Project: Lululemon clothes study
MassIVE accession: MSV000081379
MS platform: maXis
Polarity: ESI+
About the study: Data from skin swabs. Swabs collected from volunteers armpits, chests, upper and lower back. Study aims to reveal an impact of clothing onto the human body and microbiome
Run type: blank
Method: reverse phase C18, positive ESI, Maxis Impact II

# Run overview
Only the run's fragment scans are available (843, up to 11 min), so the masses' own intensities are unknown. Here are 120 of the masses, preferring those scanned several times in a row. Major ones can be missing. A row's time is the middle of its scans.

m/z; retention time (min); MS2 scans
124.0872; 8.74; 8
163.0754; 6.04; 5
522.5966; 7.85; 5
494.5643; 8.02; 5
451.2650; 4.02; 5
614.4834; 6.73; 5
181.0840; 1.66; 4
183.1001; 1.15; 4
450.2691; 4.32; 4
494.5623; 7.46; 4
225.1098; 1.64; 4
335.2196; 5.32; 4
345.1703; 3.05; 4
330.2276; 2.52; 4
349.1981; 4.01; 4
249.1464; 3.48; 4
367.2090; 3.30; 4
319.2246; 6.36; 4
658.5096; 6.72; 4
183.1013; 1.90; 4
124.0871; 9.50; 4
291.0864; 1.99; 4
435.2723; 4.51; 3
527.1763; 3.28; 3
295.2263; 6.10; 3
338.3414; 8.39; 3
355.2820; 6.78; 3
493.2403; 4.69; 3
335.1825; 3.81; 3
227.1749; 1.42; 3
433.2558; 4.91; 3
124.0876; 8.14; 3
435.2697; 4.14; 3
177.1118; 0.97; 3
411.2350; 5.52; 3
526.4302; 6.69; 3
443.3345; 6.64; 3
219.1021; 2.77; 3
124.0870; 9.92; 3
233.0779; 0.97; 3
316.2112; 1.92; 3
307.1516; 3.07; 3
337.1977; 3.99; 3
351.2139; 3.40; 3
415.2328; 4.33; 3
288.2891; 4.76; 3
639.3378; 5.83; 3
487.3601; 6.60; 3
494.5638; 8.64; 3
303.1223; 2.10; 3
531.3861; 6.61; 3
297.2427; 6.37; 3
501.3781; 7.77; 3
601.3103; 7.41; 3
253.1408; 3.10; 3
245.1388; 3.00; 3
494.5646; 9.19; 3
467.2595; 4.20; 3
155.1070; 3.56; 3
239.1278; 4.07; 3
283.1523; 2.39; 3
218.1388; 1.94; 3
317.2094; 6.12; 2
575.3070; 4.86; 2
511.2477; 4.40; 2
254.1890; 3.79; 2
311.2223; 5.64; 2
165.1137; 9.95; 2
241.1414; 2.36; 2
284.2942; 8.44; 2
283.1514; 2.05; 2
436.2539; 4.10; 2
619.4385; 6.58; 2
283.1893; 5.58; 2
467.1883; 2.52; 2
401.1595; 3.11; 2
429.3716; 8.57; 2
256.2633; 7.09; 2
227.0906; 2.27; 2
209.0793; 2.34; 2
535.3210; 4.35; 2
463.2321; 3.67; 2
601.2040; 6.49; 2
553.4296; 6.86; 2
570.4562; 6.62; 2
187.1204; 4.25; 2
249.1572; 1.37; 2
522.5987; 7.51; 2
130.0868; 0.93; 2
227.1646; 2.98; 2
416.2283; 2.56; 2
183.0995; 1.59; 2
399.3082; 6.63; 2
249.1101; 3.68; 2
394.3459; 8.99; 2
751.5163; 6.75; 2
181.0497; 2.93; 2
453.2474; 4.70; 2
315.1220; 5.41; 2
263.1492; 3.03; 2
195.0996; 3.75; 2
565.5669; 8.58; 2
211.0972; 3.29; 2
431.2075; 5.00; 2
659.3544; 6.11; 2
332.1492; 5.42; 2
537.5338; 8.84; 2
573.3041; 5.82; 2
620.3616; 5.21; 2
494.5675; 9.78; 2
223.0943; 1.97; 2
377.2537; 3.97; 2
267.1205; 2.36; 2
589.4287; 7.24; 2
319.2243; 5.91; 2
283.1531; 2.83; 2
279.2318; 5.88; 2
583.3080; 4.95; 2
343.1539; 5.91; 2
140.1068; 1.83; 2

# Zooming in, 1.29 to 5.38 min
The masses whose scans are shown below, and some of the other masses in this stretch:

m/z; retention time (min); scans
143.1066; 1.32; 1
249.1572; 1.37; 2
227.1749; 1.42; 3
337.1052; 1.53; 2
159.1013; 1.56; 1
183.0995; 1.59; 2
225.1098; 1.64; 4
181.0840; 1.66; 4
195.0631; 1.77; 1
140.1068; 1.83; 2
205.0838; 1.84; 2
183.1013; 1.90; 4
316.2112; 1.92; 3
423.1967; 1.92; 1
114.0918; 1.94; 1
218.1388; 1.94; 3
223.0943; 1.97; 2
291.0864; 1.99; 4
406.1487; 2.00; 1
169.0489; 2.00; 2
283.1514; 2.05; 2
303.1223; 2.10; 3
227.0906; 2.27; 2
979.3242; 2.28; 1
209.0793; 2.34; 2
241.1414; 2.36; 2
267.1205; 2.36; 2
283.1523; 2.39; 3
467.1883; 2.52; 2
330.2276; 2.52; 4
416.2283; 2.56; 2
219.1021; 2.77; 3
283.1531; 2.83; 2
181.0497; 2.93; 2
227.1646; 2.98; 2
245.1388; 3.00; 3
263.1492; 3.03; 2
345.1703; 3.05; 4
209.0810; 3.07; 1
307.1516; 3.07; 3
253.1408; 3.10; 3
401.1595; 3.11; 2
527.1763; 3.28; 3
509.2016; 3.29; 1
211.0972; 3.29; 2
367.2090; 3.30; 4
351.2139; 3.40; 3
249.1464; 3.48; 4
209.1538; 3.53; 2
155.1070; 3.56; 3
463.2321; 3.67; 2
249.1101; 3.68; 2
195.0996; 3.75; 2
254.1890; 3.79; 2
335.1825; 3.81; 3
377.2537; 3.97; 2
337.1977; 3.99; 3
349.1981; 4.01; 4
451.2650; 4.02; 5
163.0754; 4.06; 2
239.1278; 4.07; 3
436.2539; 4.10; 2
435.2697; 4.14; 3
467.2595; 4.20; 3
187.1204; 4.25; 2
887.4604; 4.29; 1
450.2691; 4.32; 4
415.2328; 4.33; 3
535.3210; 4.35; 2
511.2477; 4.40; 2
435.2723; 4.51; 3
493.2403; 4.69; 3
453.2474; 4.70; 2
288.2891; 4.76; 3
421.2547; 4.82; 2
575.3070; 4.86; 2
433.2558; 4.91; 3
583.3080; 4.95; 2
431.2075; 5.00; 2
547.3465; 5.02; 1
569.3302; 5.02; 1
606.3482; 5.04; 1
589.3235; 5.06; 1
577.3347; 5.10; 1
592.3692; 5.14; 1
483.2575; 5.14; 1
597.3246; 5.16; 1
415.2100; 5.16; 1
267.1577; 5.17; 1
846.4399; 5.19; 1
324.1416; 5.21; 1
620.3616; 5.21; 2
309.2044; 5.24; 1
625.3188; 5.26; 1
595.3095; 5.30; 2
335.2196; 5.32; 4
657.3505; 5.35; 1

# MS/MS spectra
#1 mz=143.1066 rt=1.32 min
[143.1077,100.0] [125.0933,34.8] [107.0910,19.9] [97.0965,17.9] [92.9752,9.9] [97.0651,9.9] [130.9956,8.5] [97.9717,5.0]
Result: The ion is C8H15O2+. A better scan would help confirm this.

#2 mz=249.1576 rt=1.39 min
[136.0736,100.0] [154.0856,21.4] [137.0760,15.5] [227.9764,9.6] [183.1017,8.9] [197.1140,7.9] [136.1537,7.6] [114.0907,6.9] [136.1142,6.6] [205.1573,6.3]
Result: Ion formula probably C12H22N2NaO2+. Estimated probability 0.73.
Fragment ions: m/z 136.0736 C6H11NNaO+; m/z 114.0907 C6H12NO+

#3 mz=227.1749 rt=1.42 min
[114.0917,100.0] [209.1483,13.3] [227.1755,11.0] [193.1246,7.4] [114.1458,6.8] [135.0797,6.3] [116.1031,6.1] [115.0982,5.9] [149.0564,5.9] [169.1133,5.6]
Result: The ion is C12H23N2O2+. A better scan would help confirm this. Estimated probability 0.97.
Fragment ions: m/z 227.1755 C12H23N2O2+ (precursor); m/z 135.0797 C9H11O+; m/z 114.0917 C6H12NO+

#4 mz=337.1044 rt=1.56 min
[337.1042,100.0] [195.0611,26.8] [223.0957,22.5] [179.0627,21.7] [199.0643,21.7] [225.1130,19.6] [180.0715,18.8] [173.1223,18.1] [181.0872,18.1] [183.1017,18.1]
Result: Ion formula probably C18H18NaO5+. Another ion of the same compound would help confirm this.

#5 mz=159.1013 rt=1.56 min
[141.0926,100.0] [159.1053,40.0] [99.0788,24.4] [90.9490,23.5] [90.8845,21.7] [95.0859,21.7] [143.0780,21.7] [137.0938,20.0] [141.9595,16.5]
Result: C8H15O3+; most likely C8H14O3 as [M+H]+. No structure assigned. Estimated probability 0.83.
Fragment ions: m/z 141.0926 C8H13O2+ (loss of H2O); m/z 99.0788 C6H11O+ (loss of C2H4O2); m/z 95.0859 C7H11+ (loss of CH2O2 + H2O)
Possible structures for C8H14O3 [M+H]+ (probability): 2-butyl-2-hydroxyoxolan-3-one, CCCCC1(O)OCCC1=O (8%); 3-Oxooctanoic acid, CCCCCC(=O)CC(=O)O (4%); 3,4-diethyl-4-hydroxyoxolan-2-one, CCC1C(=O)OCC1(O)CC (3%); other (85%)

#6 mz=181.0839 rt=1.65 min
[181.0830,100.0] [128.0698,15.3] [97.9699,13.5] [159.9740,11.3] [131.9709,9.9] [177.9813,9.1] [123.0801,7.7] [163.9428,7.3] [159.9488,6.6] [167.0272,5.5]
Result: The ion is C8H14NaO3+. Another ion of the same compound would help confirm this.

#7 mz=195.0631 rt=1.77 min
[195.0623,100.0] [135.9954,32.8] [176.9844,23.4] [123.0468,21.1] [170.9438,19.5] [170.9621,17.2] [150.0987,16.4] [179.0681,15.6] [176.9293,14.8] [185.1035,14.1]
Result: Ion formula probably C8H12NaO4+. A better scan would help confirm this.

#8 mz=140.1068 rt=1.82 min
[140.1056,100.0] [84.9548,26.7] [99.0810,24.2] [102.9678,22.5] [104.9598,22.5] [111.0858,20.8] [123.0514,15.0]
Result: Ion formula probably C8H14NO+.

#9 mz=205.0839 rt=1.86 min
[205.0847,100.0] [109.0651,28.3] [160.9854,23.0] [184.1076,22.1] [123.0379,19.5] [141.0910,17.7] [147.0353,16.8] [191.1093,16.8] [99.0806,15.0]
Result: The ion is C10H14NaO3+. Another ion of the same compound would help confirm this.

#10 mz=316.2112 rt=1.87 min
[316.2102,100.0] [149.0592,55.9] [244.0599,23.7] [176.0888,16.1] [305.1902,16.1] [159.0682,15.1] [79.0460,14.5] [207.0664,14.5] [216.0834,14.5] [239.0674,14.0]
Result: Ion formula probably C16H30NO5+. A better scan would help confirm this.

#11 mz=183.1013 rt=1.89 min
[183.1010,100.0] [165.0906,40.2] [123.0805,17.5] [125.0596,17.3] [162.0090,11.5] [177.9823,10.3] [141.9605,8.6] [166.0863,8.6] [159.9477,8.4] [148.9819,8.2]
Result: C10H15O3+; most likely C10H14O3 as [M+H]+. No structure assigned.

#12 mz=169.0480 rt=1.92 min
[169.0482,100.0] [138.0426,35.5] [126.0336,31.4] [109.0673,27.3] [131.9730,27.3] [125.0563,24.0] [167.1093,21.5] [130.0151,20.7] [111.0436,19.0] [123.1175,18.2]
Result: Ion formula probably C8H9O4+. A better scan would help confirm this.

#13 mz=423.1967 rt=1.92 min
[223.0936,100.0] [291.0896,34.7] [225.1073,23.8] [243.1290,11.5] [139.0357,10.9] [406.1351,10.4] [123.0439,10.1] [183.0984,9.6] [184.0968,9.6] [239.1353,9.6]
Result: Ion formula probably C20H32NaO8+. A better scan would help confirm this. Estimated probability 0.82.
Fragment ions: m/z 225.1073 C10H18NaO4+; m/z 223.0936 C10H16NaO4+; m/z 183.0984 C8H16NaO3+; m/z 139.0357 C5H8NaO3+; m/z 123.0439 C7H7O2+

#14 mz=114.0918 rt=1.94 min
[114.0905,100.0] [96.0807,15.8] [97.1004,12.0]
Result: C6H12NO+; most likely C6H11NO as [M+H]+. No structure assigned. A better scan would help confirm this. Estimated probability 0.70.
Fragment ions: m/z 114.0905 C6H12NO+ (precursor); m/z 96.0807 C6H10N+ (loss of H2O)

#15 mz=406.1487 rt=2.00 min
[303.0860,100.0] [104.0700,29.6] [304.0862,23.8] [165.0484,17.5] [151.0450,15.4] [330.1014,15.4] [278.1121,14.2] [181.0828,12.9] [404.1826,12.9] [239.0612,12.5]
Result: Small ions: 104.0700 C4H10NO2+.

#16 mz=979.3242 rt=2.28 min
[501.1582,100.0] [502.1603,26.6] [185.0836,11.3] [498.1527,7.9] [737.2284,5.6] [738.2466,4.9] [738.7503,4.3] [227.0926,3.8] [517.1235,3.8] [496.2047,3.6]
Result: The ion is C40H60NaO26+. Estimated probability 0.97.

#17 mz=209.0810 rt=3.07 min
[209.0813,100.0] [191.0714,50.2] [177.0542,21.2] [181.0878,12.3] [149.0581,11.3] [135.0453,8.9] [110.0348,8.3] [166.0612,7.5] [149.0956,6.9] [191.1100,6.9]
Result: The ion is C11H13O4+. Estimated probability 1.00.
Fragment ions: m/z 209.0813 C11H13O4+ (precursor); m/z 191.0714 C11H11O3+ (loss of H2O); m/z 181.0878 C10H13O3+ (loss of CO); m/z 177.0542 C10H9O3+ (loss of CH4O); m/z 149.0581 C9H9O2+ (loss of C2H4O2); m/z 135.0453 C8H7O2+ (loss of C3H6O2)
Possible structures for C11H12O4 [M+H]+ (probability): Sinapaldehyde, COc1cc(C=CC=O)cc(OC)c1O (21%); Citreopyrone F, COc1cc(=O)oc(C=CC(C)=O)c1C (5%); other (74%)

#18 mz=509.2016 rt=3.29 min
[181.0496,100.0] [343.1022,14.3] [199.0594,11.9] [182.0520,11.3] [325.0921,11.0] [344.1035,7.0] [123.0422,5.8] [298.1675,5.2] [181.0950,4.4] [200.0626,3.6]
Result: C25H33O11+; most likely C25H32O11 as [M+H]+. No structure assigned. Estimated probability 0.93. Class: Tannins.
Fragment ions: m/z 343.1022 C15H19O9+; m/z 325.0921 C15H17O8+; m/z 199.0594 C9H11O5+; m/z 181.0496 C9H9O4+; m/z 123.0422 C7H7O2+

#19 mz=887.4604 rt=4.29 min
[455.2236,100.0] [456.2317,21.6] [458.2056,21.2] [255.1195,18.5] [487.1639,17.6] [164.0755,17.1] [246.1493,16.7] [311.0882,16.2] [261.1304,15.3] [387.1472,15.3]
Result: Ion formula probably C42H72NaO18+.

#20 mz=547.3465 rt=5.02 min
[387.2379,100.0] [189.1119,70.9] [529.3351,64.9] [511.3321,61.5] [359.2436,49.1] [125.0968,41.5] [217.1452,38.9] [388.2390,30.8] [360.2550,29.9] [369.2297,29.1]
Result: Ion formula probably C28H51O10+.
Fragment ions: m/z 529.3351 C28H49O9+ (loss of H2O); m/z 511.3321 C28H47O8+ (loss of 2 H2O); m/z 387.2379 C20H35O7+; m/z 369.2297 C20H33O6+; m/z 359.2436 C19H35O6+; m/z 217.1452 C11H21O4+; m/z 189.1119 C9H17O4+; m/z 125.0968 C8H13O+

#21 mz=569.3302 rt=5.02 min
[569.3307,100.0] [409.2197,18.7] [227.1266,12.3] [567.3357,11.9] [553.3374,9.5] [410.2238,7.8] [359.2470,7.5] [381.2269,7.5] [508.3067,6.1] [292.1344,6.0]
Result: Ion formula probably C28H50NaO10+.
Fragment ions: m/z 569.3307 C28H50NaO10+ (precursor); m/z 409.2197 C20H34NaO7+; m/z 359.2470 C19H35O6+

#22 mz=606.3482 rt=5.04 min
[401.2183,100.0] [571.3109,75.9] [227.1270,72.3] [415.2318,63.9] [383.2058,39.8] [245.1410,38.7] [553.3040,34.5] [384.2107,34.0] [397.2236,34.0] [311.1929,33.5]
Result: The ion is C29H52NO12+. Estimated probability 0.94. Class: Glycerolipids. A better scan would help confirm this.
Fragment ions: m/z 571.3109 C29H47O11+ (loss of H2O + NH3); m/z 553.3040 C29H45O10+ (loss of 2 H2O + NH3); m/z 415.2318 C21H35O8+; m/z 401.2183 C20H33O8+; m/z 397.2236 C21H33O7+; m/z 383.2058 C20H31O7+; m/z 227.1270 C12H19O4+

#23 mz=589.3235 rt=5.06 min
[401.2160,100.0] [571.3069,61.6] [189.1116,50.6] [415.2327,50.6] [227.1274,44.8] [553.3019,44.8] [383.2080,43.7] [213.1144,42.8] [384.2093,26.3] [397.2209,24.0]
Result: Ion formula probably C29H49O12+.
Fragment ions: m/z 571.3069 C29H47O11+ (loss of H2O); m/z 553.3019 C29H45O10+ (loss of 2 H2O); m/z 415.2327 C21H35O8+; m/z 401.2160 C20H33O8+; m/z 397.2209 C21H33O7+; m/z 383.2080 C20H31O7+; m/z 227.1274 C12H19O4+; m/z 213.1144 C11H17O4+; m/z 189.1116 C9H17O4+

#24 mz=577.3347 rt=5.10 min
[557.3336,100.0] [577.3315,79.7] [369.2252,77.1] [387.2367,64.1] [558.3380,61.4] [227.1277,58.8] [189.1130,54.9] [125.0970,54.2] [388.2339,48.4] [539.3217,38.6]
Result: Mass differences fit HF to 557.3336.

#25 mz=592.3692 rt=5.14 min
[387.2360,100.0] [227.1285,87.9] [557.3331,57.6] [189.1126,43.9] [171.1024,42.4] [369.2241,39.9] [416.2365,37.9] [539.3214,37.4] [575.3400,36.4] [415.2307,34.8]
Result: The ion is C29H54NO11+. A better scan would help confirm this. Estimated probability 0.93.
Fragment ions: m/z 575.3400 C29H51O11+ (loss of NH3); m/z 557.3331 C29H49O10+ (loss of H2O + NH3); m/z 539.3214 C29H47O9+ (loss of 2 H2O + NH3); m/z 415.2307 C21H35O8+; m/z 387.2360 C20H35O7+; m/z 369.2241 C20H33O6+; m/z 227.1285 C12H19O4+; m/z 189.1126 C9H17O4+; m/z 171.1024 C9H15O3+

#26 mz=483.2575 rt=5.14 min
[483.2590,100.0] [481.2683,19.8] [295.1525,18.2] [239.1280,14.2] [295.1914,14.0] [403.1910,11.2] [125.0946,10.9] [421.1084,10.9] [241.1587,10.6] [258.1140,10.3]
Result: Ion formula probably C23H40NaO9+. Another ion of the same compound would help confirm this.

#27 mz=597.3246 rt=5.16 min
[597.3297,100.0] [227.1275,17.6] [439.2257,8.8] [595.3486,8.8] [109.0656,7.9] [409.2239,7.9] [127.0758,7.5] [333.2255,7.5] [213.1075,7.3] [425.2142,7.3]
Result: Ion formula probably C29H50NaO11+.
Fragment ions: m/z 597.3297 C29H50NaO11+ (precursor); m/z 439.2257 C21H36NaO8+; m/z 333.2255 C17H33O6+; m/z 213.1075 C9H18NaO4+; m/z 127.0758 C7H11O2+; m/z 109.0656 C7H9O+

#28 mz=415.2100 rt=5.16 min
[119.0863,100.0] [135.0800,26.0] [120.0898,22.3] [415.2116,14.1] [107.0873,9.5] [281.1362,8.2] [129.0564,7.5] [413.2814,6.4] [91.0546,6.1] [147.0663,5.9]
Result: C24H31O6+; most likely C24H30O6 as [M+H]+. No structure assigned. Estimated probability 0.84.
Fragment ions: m/z 415.2116 C24H31O6+ (precursor); m/z 281.1362 C15H21O5+; m/z 147.0663 C6H11O4+; m/z 135.0800 C9H11O+; m/z 129.0564 C6H9O3+; m/z 119.0863 C9H11+; m/z 107.0873 C8H11+; m/z 91.0546 C7H7+

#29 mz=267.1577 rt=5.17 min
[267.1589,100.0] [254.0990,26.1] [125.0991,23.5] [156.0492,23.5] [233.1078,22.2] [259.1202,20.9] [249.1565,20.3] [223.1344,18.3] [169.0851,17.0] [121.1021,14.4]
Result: Ion formula probably C15H23O4+. A better scan would help confirm this. Some main peaks are unassigned, so the spectrum may be mixed.

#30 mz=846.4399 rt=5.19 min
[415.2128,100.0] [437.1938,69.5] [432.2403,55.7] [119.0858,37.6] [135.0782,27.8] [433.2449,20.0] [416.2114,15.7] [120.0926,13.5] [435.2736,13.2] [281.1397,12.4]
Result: Appears at about the same time as scan 28, and together they fit one molecule, C24H30O6, as [M+H]+ there and [2M+NH4]+ here. That would make the ion C48H64NO12+.
Fragment ions: m/z 281.1397 C15H21O5+; m/z 119.0858 C9H11+

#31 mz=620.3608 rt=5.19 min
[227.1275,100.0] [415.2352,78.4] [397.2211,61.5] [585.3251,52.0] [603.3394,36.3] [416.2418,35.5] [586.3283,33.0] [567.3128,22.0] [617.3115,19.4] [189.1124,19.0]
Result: Ion formula probably C30H54NO12+. A better scan would help confirm this. Estimated probability 0.84.
Fragment ions: m/z 603.3394 C30H51O12+ (loss of NH3); m/z 586.3283 C29H48NO11+; m/z 585.3251 C30H49O11+ (loss of H2O + NH3); m/z 567.3128 C30H47O10+ (loss of 2 H2O + NH3); m/z 415.2352 C21H35O8+; m/z 397.2211 C21H33O7+; m/z 227.1275 C12H19O4+; m/z 189.1124 C9H17O4+

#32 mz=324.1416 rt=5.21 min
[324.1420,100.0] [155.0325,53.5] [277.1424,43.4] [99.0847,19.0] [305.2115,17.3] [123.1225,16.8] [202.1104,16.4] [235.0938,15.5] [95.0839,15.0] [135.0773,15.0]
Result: Unknown.

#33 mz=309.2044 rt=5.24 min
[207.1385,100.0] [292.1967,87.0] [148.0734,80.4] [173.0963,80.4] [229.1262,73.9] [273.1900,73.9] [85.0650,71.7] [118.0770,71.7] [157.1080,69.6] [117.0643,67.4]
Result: Ion formula probably C18H29O4+. A better scan would help confirm this. Some main peaks are unassigned, so the spectrum may be mixed.

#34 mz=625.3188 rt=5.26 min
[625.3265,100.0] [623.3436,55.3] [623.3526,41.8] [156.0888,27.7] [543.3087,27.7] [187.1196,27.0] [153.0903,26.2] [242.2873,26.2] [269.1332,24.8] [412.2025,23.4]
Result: Ion formula probably C30H50NaO12+. Another ion of the same compound would help confirm this. Estimated probability 0.72.
Fragment ions: m/z 625.3265 C30H50NaO12+ (precursor); m/z 543.3087 C26H48NaO10+ (loss of C4H2O2)

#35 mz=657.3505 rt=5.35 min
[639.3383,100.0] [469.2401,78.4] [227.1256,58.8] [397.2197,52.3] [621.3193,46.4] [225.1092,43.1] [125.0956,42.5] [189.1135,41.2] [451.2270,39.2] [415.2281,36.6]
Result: Ion C40H47F2N2O4+; neutral C40H46F2N2O4, RDBE 18; structure open.
Fragment ions: m/z 639.3383 C40H45F2N2O3+ (loss of H2O); m/z 189.1135 C9H17O4+; m/z 125.0956 C8H13O+

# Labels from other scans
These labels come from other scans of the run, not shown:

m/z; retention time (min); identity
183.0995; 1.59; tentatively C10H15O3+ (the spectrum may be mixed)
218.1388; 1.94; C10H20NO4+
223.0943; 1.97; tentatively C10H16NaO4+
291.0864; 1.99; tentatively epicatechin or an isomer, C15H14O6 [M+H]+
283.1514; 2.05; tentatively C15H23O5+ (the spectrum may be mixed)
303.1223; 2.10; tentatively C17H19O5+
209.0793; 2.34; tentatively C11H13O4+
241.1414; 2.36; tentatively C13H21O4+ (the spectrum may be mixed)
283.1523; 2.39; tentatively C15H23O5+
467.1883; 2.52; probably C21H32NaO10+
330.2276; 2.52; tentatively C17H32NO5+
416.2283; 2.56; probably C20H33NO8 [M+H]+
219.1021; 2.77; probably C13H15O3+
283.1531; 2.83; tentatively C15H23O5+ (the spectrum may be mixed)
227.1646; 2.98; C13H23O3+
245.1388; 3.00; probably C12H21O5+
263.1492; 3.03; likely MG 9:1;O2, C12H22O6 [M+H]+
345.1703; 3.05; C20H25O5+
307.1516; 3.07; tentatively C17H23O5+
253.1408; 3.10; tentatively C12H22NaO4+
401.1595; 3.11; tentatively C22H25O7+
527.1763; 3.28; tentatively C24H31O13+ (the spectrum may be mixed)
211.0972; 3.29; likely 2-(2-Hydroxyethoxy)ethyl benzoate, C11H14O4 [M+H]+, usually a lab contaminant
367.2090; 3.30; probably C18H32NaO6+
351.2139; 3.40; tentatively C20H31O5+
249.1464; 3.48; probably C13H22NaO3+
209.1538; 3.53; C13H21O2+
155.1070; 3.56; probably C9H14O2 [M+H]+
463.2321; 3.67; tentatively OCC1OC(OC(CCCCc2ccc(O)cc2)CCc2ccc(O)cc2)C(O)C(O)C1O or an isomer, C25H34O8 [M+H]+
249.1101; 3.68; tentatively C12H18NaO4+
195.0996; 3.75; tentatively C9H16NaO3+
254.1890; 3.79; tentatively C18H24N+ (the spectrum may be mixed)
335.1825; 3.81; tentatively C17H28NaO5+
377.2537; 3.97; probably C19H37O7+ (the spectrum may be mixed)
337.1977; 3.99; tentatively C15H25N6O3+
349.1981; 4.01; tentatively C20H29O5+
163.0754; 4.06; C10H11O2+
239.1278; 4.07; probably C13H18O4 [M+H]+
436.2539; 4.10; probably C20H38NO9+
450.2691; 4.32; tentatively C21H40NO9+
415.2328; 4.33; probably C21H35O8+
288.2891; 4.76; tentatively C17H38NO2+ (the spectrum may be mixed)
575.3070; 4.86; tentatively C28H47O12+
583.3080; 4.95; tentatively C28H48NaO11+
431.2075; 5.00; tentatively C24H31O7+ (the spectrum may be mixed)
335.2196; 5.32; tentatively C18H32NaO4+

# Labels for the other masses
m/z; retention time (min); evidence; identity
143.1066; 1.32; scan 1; probably C8H15O2+
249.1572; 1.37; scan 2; tentatively C12H22N2NaO2+
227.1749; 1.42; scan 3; probably C12H23N2O2+
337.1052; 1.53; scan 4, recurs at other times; tentatively C18H18NaO5+ (perhaps background, or a peak's tail)
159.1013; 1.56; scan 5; probably C8H14O3 [M+H]+
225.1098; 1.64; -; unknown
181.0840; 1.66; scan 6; probably C8H14NaO3+
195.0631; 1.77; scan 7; tentatively C8H12NaO4+
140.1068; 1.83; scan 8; tentatively C8H14NO+
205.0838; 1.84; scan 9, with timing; probably [M+Na]+ of the molecule that gives 183.1013 (C10H14O3)
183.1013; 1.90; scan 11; probably C10H14O3 [M+H]+
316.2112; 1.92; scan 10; tentatively C16H30NO5+
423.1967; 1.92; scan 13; tentatively C20H32NaO8+
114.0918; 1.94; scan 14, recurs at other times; probably C6H11NO [M+H]+ (perhaps background, or a peak's tail)
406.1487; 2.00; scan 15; unknown
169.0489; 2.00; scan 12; tentatively C8H9O4+
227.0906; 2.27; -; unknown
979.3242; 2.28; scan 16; C40H60NaO26+
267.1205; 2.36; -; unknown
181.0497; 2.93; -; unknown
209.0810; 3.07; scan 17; C11H13O4+
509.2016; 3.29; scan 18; probably C25H32O11 [M+H]+
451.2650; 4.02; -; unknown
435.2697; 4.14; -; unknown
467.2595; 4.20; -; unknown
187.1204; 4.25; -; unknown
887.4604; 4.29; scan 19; tentatively C42H72NaO18+
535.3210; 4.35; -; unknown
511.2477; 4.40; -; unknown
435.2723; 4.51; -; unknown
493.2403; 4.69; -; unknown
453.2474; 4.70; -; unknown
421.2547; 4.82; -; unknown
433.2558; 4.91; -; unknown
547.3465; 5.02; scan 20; tentatively C28H51O10+
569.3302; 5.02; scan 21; tentatively C28H50NaO10+
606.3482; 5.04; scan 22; probably C29H52NO12+
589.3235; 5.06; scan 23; tentatively C29H49O12+
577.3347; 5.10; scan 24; unknown
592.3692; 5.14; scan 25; probably C29H54NO11+
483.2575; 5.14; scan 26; tentatively C23H40NaO9+
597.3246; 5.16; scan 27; tentatively C29H50NaO11+
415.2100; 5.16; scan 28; probably C24H30O6 [M+H]+
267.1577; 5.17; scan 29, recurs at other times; tentatively C15H23O4+ (the spectrum may be mixed) (perhaps background, or a peak's tail)
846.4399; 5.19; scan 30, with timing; probably [2M+NH4]+ of the molecule that gives 415.2100 (C24H30O6)
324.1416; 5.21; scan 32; unknown
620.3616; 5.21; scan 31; tentatively C30H54NO12+
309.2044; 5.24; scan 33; tentatively C18H29O4+ (the spectrum may be mixed)
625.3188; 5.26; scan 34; tentatively C30H50NaO12+
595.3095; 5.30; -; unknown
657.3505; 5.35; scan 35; C40H47F2N2O4+

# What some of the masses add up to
- At 1.90 min, 2 masses probably come from one molecule, C10H14O3: 183.1013 [M+H]+ and 205.0838 [M+Na]+.
- At 5.16 min, 2 masses probably come from one molecule, C24H30O6: 415.2100 [M+H]+ and 846.4399 [2M+NH4]+.